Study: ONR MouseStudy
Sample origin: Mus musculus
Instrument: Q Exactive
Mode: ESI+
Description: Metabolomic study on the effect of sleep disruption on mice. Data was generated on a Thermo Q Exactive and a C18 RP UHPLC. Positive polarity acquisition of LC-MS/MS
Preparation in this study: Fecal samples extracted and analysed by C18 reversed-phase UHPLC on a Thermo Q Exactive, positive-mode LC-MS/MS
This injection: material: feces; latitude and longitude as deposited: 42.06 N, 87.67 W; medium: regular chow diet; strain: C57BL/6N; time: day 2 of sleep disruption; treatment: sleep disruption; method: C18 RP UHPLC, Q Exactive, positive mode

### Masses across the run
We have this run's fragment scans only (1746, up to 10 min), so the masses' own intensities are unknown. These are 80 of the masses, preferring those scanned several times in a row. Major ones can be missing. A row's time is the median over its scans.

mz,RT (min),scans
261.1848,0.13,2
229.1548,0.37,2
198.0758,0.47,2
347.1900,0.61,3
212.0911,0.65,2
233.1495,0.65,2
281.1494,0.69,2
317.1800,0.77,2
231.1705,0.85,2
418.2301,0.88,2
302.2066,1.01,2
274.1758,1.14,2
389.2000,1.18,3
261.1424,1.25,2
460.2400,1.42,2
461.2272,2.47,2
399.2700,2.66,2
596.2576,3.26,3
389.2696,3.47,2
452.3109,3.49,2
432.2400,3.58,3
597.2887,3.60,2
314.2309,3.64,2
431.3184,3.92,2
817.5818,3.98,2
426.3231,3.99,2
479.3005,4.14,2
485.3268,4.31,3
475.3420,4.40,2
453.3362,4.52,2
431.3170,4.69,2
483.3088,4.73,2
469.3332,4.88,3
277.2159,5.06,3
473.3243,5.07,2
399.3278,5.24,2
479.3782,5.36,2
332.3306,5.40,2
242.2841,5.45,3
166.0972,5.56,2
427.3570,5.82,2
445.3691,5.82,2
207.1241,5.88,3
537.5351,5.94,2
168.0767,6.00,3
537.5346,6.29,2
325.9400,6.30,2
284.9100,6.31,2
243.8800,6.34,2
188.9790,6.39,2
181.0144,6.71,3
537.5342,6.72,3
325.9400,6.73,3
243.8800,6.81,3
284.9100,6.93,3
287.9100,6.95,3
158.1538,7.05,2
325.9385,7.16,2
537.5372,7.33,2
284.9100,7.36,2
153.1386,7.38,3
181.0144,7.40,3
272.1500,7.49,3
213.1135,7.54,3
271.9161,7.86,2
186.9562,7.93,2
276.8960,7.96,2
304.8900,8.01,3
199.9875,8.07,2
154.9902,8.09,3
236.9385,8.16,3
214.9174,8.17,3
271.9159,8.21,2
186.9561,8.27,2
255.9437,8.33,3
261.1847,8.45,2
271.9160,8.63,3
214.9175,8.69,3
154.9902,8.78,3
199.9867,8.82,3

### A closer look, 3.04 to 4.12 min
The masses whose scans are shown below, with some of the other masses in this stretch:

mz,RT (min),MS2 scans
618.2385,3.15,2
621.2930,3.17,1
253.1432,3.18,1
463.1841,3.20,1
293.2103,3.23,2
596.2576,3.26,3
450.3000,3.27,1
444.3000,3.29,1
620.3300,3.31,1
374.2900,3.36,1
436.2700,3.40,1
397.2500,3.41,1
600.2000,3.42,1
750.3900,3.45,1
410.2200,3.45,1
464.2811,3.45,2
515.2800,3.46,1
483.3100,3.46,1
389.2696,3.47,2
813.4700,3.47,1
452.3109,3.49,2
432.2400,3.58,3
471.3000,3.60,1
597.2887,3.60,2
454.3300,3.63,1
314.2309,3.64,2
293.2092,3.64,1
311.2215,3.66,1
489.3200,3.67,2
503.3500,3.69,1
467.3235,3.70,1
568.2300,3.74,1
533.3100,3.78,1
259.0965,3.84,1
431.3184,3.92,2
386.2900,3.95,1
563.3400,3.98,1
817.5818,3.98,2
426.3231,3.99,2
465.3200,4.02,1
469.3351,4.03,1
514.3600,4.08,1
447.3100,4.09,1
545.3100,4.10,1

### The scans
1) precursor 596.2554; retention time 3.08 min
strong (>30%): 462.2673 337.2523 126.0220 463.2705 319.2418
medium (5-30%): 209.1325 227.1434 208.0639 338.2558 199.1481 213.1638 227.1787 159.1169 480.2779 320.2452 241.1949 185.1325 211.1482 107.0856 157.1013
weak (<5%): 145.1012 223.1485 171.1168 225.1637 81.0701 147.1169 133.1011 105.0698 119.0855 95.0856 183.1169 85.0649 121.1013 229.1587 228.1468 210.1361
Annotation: Tentatively 3-Sulfocholyltaurine, CC(CCC(=O)NCCS(=O)(=O)O)C1CCC2C3C(O)CC4CC(OS(=O)(=O)O)CCC4(C)C3CC(O)C12C or a related isomer (C26H45NO10S2, [M+H]+). Likely class: Steroids and steroid derivatives.
Peak assignments:
81.0701 C6H9+
95.0856 C7H11+
105.0698 C8H9+
107.0856 C8H11+
119.0855 C9H11+
126.0220 C2H8NO3S+
133.1011 C10H13+
145.1012 C11H13+
147.1169 C11H15+
157.1013 C12H13+
159.1169 C12H15+
171.1168 C13H15+
185.1325 C14H17+
199.1481 C15H19+
208.0639 C7H14NO4S+
209.1325 C16H17+
211.1482 C16H19+
213.1638 C16H21+
223.1485 C17H19+
225.1637 C17H21+
227.1434 C16H19O+
227.1787 C17H23+
241.1949 C18H25+
319.2418 C24H31+
337.2523 C24H33O+
Ranked candidates for C26H45NO10S2 [M+H]+:
3-Sulfocholyltaurine, CC(CCC(=O)NCCS(=O)(=O)O)C1CCC2C3C(O)CC4CC(OS(=O)(=O)O)CCC4(C)C3CC(O)C12C, p=0.40
CC(CCC(=O)NCCS(=O)(=O)O)C1CCC2C3C(OS(=O)(=O)O)CC4CC(O)CCC4(C)C3CC(O)C12C, p=0.13
CC(CCC(=O)NCCS(=O)(=O)O)C1CCC2C3C(OS(=O)(=O)O)C(O)C4CC(O)CCC4(C)C3CCC12C, p=0.06
not listed, p=0.41

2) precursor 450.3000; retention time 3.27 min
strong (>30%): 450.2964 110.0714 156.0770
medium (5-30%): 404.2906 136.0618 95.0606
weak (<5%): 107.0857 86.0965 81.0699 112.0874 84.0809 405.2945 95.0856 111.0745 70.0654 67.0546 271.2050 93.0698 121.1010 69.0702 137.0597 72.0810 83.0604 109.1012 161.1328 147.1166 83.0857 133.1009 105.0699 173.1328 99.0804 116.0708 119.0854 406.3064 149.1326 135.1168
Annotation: Low-mass fragments fit 161.1328 C12H17+, 121.1010 C9H13+, 109.1012 C8H13+, 107.0857 C8H11+, 95.0856 C7H11+, 95.0606 C5H7N2+, 93.0698 C7H9+, 86.0965 C5H12N+, 84.0809 C5H10N+, 83.0604 C4H7N2+, 81.0699 C6H9+, 72.0810 C4H10N+, 70.0654 C4H8N+, 69.0702 C5H9+, 67.0546 C5H7+.

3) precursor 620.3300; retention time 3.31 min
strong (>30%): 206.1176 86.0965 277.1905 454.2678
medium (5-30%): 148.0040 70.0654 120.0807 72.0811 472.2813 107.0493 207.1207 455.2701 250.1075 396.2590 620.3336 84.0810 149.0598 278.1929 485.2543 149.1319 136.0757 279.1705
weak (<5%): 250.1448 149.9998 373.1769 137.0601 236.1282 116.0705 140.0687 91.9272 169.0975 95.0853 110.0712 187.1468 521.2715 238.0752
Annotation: Low-mass fragments fit 149.1319 C11H17+, 120.0807 C8H10N+, 107.0493 C7H7O+, 86.0965 C5H12N+, 84.0810 C5H10N+, 72.0811 C4H10N+, 70.0654 C4H8N+. Often a marker: 120.0807 (phenylalanine immonium), 86.0965 (leucine or isoleucine immonium), 70.0654 (proline immonium); isomers are possible.

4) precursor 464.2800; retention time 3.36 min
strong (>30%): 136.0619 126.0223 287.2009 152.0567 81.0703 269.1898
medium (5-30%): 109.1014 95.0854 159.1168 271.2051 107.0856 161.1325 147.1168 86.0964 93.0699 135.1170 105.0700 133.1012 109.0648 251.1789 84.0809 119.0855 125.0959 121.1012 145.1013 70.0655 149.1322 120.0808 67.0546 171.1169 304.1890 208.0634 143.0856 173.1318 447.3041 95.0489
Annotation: Low-mass fragments fit 173.1318 C13H17+, 171.1169 C13H15+, 161.1325 C12H17+, 159.1168 C12H15+, 149.1322 C11H17+, 147.1168 C11H15+, 145.1013 C11H13+, 143.0856 C11H11+, 135.1170 C10H15+, 133.1012 C10H13+, 121.1012 C9H13+, 120.0808 C8H10N+, 119.0855 C9H11+, 109.1014 C8H13+, 107.0856 C8H11+, 105.0700 C8H9+, 95.0854 C7H11+, 93.0699 C7H9+, 86.0964 C5H12N+, 84.0809 C5H10N+, 81.0703 C6H9+, 70.0655 C4H8N+, 67.0546 C5H7+. Often a marker: 120.0808 (phenylalanine immonium), 86.0964 (leucine or isoleucine immonium), 84.0809 (lysine or pipecolate immonium); isomers are possible.

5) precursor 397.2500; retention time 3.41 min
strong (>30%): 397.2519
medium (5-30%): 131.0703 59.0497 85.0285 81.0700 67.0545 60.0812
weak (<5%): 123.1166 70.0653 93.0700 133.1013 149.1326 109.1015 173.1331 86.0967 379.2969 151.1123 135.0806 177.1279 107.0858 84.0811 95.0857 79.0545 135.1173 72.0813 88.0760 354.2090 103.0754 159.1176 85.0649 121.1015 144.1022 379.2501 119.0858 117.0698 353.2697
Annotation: Low-mass fragments fit 173.1331 C13H17+, 159.1176 C12H15+, 151.1123 C10H15O+, 149.1326 C11H17+, 144.1022 C7H14NO2+, 135.1173 C10H15+, 135.0806 C9H11O+, 133.1013 C10H13+, 123.1166 C9H15+, 121.1015 C9H13+, 119.0858 C9H11+, 117.0698 C9H9+, 109.1015 C8H13+, 107.0858 C8H11+, 95.0857 C7H11+, 93.0700 C7H9+, 88.0760 C4H10NO+, 86.0967 C5H12N+, 85.0649 C5H9O+, 85.0285 C4H5O2+, 84.0811 C5H10N+, 81.0700 C6H9+, 79.0545 C6H7+, 72.0813 C4H10N+, 70.0653 C4H8N+, 67.0545 C5H7+, 60.0812 C3H10N+, 59.0497 C3H7O+. Often a marker: 86.0967 (leucine or isoleucine immonium), 85.0285 (the acylcarnitine marker), 84.0811 (lysine or pipecolate immonium); isomers are possible. Ranked ion formulas (unconfirmed): C24H33N2O3+, score 0.16.

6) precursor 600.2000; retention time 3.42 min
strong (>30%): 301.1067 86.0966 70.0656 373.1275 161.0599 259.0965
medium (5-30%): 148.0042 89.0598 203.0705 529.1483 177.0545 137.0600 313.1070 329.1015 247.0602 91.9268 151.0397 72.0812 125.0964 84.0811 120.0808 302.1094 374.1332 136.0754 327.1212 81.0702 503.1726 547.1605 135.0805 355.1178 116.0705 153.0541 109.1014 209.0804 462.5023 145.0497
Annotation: Low-mass fragments fit 125.0964 C8H13O+, 120.0808 C8H10N+, 116.0705 C5H10NO2+, 109.1014 C8H13+, 89.0598 C4H9O2+, 86.0966 C5H12N+, 84.0811 C5H10N+, 81.0702 C6H9+, 72.0812 C4H10N+, 70.0656 C4H8N+. Often a marker: 89.0598 (polyethylene glycol unit), 86.0966 (leucine or isoleucine immonium), 70.0656 (proline immonium); isomers are possible.

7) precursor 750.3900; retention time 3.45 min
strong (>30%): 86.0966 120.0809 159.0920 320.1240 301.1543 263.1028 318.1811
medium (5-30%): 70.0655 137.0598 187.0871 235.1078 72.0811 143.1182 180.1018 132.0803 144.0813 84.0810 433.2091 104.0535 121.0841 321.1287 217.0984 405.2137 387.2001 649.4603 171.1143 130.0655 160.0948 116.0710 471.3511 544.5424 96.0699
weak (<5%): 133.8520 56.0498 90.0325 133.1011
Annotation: Low-mass fragments fit 159.0920 C10H11N2+, 144.0813 C10H10N+, 143.1182 C7H15N2O+, 132.0803 C9H10N+, 130.0655 C9H8N+, 120.0809 C8H10N+, 116.0710 C5H10NO2+, 86.0966 C5H12N+, 84.0810 C5H10N+, 72.0811 C4H10N+, 70.0655 C4H8N+. Often a marker: 159.0920 (tryptophan immonium), 120.0809 (phenylalanine immonium), 86.0966 (leucine or isoleucine immonium); isomers are possible.

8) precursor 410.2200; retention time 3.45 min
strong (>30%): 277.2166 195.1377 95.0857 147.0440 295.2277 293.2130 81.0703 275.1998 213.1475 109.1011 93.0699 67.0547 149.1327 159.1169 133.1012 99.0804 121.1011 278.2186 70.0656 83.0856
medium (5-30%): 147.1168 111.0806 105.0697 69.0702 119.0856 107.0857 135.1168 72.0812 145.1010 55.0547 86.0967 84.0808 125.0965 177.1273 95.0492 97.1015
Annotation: Low-mass fragments fit 159.1169 C12H15+, 149.1327 C11H17+, 147.1168 C11H15+, 145.1010 C11H13+, 135.1168 C10H15+, 133.1012 C10H13+, 125.0965 C8H13O+, 121.1011 C9H13+, 119.0856 C9H11+, 111.0806 C7H11O+, 109.1011 C8H13+, 107.0857 C8H11+, 105.0697 C8H9+, 97.1015 C7H13+, 95.0857 C7H11+, 93.0699 C7H9+, 86.0967 C5H12N+, 84.0808 C5H10N+, 83.0856 C6H11+, 81.0703 C6H9+, 72.0812 C4H10N+, 70.0656 C4H8N+, 69.0702 C5H9+, 67.0547 C5H7+, 55.0547 C4H7+. Often a marker: 86.0967 (leucine or isoleucine immonium), 84.0808 (lysine or pipecolate immonium), 70.0656 (proline immonium); isomers are possible.

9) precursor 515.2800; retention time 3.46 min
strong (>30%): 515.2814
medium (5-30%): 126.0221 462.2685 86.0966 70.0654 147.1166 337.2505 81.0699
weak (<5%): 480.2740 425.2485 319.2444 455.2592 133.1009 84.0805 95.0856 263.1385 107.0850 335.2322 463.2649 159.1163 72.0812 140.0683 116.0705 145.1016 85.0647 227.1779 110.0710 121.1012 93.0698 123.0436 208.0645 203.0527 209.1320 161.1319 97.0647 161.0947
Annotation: Precursor loses C2H4O2 to 455.2592. Low-mass fragments fit 161.1319 C12H17+, 159.1163 C12H15+, 147.1166 C11H15+, 145.1016 C11H13+, 133.1009 C10H13+, 121.1012 C9H13+, 116.0705 C5H10NO2+, 110.0710 C5H8N3+, 107.0850 C8H11+, 95.0856 C7H11+, 93.0698 C7H9+, 86.0966 C5H12N+, 84.0805 C5H10N+, 81.0699 C6H9+, 72.0812 C4H10N+, 70.0654 C4H8N+. Often a marker: 86.0966 (leucine or isoleucine immonium), 70.0654 (proline immonium); isomers are possible.

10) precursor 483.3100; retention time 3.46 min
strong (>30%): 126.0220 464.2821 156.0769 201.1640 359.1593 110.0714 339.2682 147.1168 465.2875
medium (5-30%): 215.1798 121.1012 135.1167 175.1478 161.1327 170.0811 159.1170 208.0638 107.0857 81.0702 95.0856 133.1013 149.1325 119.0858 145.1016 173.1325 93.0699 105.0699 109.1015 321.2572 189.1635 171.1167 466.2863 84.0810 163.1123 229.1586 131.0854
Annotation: Precursor loses C6H10O5 to 321.2572. Low-mass fragments fit 173.1325 C13H17+, 171.1167 C13H15+, 163.1123 C11H15O+, 161.1327 C12H17+, 159.1170 C12H15+, 149.1325 C11H17+, 147.1168 C11H15+, 145.1016 C11H13+, 135.1167 C10H15+, 133.1013 C10H13+, 131.0854 C10H11+, 121.1012 C9H13+, 119.0858 C9H11+, 109.1015 C8H13+, 107.0857 C8H11+, 105.0699 C8H9+, 95.0856 C7H11+, 93.0699 C7H9+, 84.0810 C5H10N+, 81.0702 C6H9+.

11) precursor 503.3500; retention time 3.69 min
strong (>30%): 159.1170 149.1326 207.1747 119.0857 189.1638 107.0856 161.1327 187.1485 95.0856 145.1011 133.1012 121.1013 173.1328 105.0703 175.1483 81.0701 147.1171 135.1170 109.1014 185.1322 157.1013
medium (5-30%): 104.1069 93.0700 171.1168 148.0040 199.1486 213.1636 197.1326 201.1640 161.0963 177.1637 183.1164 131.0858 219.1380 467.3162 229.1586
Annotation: Low-mass fragments fit 173.1328 C13H17+, 171.1168 C13H15+, 161.1327 C12H17+, 159.1170 C12H15+, 157.1013 C12H13+, 149.1326 C11H17+, 147.1171 C11H15+, 145.1011 C11H13+, 135.1170 C10H15+, 133.1012 C10H13+, 131.0858 C10H11+, 121.1013 C9H13+, 119.0857 C9H11+, 109.1014 C8H13+, 107.0856 C8H11+, 105.0703 C8H9+, 104.1069 C5H14NO+, 95.0856 C7H11+, 93.0700 C7H9+, 81.0701 C6H9+. Often a marker: 104.1069 (choline); isomers are possible.

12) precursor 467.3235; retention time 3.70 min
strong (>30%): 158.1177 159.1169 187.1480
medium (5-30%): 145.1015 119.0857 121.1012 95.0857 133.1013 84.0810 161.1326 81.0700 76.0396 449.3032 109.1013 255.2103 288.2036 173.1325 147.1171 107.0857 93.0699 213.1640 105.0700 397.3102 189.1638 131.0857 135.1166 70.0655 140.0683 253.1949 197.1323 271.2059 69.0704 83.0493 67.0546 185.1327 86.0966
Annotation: Low-mass fragments fit 173.1325 C13H17+, 161.1326 C12H17+, 159.1169 C12H15+, 147.1171 C11H15+, 145.1015 C11H13+, 135.1166 C10H15+, 133.1013 C10H13+, 131.0857 C10H11+, 121.1012 C9H13+, 119.0857 C9H11+, 109.1013 C8H13+, 107.0857 C8H11+, 105.0700 C8H9+, 95.0857 C7H11+, 93.0699 C7H9+, 86.0966 C5H12N+, 84.0810 C5H10N+, 83.0493 C5H7O+, 81.0700 C6H9+, 76.0396 C2H6NO2+, 70.0655 C4H8N+, 69.0704 C5H9+, 67.0546 C5H7+. Often a marker: 84.0810 (lysine or pipecolate immonium); isomers are possible. Ranked ion formulas (unconfirmed): C24H43N4O5+, score 0.10.

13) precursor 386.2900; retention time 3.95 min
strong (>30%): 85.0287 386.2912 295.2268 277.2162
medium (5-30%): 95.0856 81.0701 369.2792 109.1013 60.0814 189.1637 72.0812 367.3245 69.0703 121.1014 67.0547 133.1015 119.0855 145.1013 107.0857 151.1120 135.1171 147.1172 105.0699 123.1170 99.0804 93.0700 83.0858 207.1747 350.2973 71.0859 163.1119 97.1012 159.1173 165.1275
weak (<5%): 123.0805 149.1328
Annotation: Lipid: CAR 14:1;O (C21H39NO5, [M+H]+).
Peak assignments:
60.0814 C3H10N+
67.0547 C5H7+
69.0703 C5H9+
71.0859 C5H11+
72.0812 C4H10N+
81.0701 C6H9+
83.0858 C6H11+
85.0287 C4H5O2+
93.0700 C7H9+
95.0856 C7H11+
97.1012 C7H13+
99.0804 C6H11O+
105.0699 C8H9+
107.0857 C8H11+
109.1013 C8H13+
119.0855 C9H11+
121.1014 C9H13+
123.0805 C8H11O+
123.1170 C9H15+
133.1015 C10H13+
135.1171 C10H15+
145.1013 C11H13+
147.1172 C11H15+
149.1328 C11H17+
151.1120 C10H15O+
159.1173 C12H15+
163.1119 C11H15O+
165.1275 C11H17O+
189.1637 C14H21+
207.1747 C14H23O+ (loss of C7H17NO4)
277.2162 C18H29O2+
295.2268 C18H31O3+ (loss of C3H9NO2)
386.2912 C21H40NO5+ (precursor)

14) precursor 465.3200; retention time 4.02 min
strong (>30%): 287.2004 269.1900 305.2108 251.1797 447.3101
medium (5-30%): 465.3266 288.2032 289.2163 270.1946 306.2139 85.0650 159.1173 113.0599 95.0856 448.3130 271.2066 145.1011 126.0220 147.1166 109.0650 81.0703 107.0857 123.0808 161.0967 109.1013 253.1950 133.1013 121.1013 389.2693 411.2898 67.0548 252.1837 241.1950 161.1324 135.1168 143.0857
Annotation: C27H45O6+; most likely C27H44O6 as [M+H]+. No structure assigned.
Peak assignments:
67.0548 C5H7+
81.0703 C6H9+
85.0650 C5H9O+
95.0856 C7H11+
107.0857 C8H11+
109.0650 C7H9O+
109.1013 C8H13+
113.0599 C6H9O2+
121.1013 C9H13+
123.0808 C8H11O+
133.1013 C10H13+
135.1168 C10H15+
143.0857 C11H11+
145.1011 C11H13+
147.1166 C11H15+
159.1173 C12H15+
161.0967 C11H13O+
161.1324 C12H17+
241.1950 C18H25+
251.1797 C19H23+
253.1950 C19H25+
271.2066 C19H27O+ (loss of C8H18O5)
287.2004 C19H27O2+ (loss of C8H18O4)
289.2163 C19H29O2+ (loss of C8H16O4)
305.2108 C19H29O3+ (loss of C8H16O3)
389.2693 C24H37O4+ (loss of C3H8O2)
411.2898 C27H39O3+ (loss of 3 H2O)
447.3101 C27H43O5+ (loss of H2O)
465.3266 C27H45O6+ (precursor)
Ranked candidates for C27H44O6 [M+H]+:
atroviolacegenin, CC1C2C(CC3C4CC(O)C5CC(O)C(O)CC5(C)C4CCC32C)OC12CCC(CO)CO2, p=0.10
not listed, p=0.90

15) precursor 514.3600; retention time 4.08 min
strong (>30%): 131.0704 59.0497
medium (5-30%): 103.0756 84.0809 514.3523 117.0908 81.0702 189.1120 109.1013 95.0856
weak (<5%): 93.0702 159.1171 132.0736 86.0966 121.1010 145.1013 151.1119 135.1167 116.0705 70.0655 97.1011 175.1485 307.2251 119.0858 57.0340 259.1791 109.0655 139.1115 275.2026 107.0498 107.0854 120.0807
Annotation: C24H52NO10+; most likely C24H48O10 as [M+NH4]+. No structure assigned.
Peak assignments:
59.0497 C3H7O+
81.0702 C6H9+
93.0702 C7H9+
95.0856 C7H11+
103.0756 C5H11O2+
109.1013 C8H13+
117.0908 C6H13O2+
131.0704 C6H11O3+
159.1171 C12H15+
189.1120 C9H17O4+
Ranked candidates for C24H48O10 [M+NH4]+:
CC(O)COC(C)COC(C)COC(C)COC(C)COC(C)COC(C)COC(C)C(=O)O (in silico), p=0.16
CC(O)COC(C)COC(C)COC(C)C(=O)OC(C)COC(C)COC(C)COC(C)CO, p=0.08
CC(O)COC(C)COC(C)COC(C)COC(C)COC(C)COC(C)COCCC(=O)O, p=0.04
not listed, p=0.72

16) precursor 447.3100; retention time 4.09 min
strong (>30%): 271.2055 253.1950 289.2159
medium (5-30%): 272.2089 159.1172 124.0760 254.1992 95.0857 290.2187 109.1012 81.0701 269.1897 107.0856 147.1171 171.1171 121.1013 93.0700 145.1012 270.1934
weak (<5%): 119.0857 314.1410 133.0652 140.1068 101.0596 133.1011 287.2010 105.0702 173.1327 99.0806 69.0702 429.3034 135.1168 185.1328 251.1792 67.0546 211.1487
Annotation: Appears at about the same time as scan 14, and the two masses fit one molecule, C27H44O6, as [M+H]+ there and [M+H-H2O]+ here. The ion is then C27H43O5+.
Peak assignments:
81.0701 C6H9+
93.0700 C7H9+
95.0857 C7H11+
101.0596 C5H9O2+
105.0702 C8H9+
107.0856 C8H11+
109.1012 C8H13+
119.0857 C9H11+
121.1013 C9H13+
133.0652 C9H9O+
133.1011 C10H13+
145.1012 C11H13+
147.1171 C11H15+
159.1172 C12H15+
171.1171 C13H15+
173.1327 C13H17+
253.1950 C19H25+ (loss of C8H18O5)
269.1897 C19H25O+ (loss of C8H18O4)
271.2055 C19H27O+ (loss of C8H16O4)
287.2010 C19H27O2+ (loss of C8H16O3)
289.2159 C19H29O2+ (loss of C8H14O3)

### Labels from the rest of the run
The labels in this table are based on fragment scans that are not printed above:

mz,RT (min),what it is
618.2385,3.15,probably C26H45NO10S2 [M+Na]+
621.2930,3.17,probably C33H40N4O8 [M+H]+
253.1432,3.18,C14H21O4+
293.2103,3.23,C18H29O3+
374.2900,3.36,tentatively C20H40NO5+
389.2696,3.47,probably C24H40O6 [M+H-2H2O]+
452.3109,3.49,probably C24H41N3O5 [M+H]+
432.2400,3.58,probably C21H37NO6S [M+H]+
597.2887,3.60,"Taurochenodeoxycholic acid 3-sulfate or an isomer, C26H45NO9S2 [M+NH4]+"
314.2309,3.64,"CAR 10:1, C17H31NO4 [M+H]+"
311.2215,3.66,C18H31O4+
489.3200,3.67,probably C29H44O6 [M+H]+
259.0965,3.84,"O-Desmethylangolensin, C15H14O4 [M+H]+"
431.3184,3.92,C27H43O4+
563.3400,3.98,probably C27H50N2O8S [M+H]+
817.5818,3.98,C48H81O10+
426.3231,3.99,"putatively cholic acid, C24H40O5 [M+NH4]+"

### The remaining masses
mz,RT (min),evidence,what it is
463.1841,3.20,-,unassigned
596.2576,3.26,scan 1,"tentatively 3-Sulfocholyltaurine or an isomer, C26H45NO10S2 [M+H]+"
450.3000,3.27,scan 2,unassigned
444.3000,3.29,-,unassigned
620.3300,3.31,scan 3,unassigned
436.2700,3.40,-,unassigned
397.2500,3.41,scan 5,unassigned
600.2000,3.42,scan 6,unassigned
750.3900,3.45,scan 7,unassigned
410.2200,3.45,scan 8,unassigned
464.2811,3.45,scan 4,unassigned
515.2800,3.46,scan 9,unassigned
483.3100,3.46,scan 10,unassigned
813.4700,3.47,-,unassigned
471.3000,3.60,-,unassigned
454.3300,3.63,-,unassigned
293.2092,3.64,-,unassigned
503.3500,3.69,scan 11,unassigned
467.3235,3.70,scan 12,unassigned
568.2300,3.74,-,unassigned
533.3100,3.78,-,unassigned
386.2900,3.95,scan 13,"CAR 14:1;O, C21H39NO5 [M+H]+"
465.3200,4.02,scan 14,probably C27H44O6 [M+H]+
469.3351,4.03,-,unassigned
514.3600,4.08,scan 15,probably C24H48O10 [M+NH4]+
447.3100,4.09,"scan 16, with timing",probably [M+H-H2O]+ of the molecule that gives 465.3200 (C27H44O6)
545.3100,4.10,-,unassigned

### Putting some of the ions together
- At 4.02 min, 2 masses probably come from one molecule, C27H44O6: 465.3200 [M+H]+ and 447.3100 [M+H-H2O]+.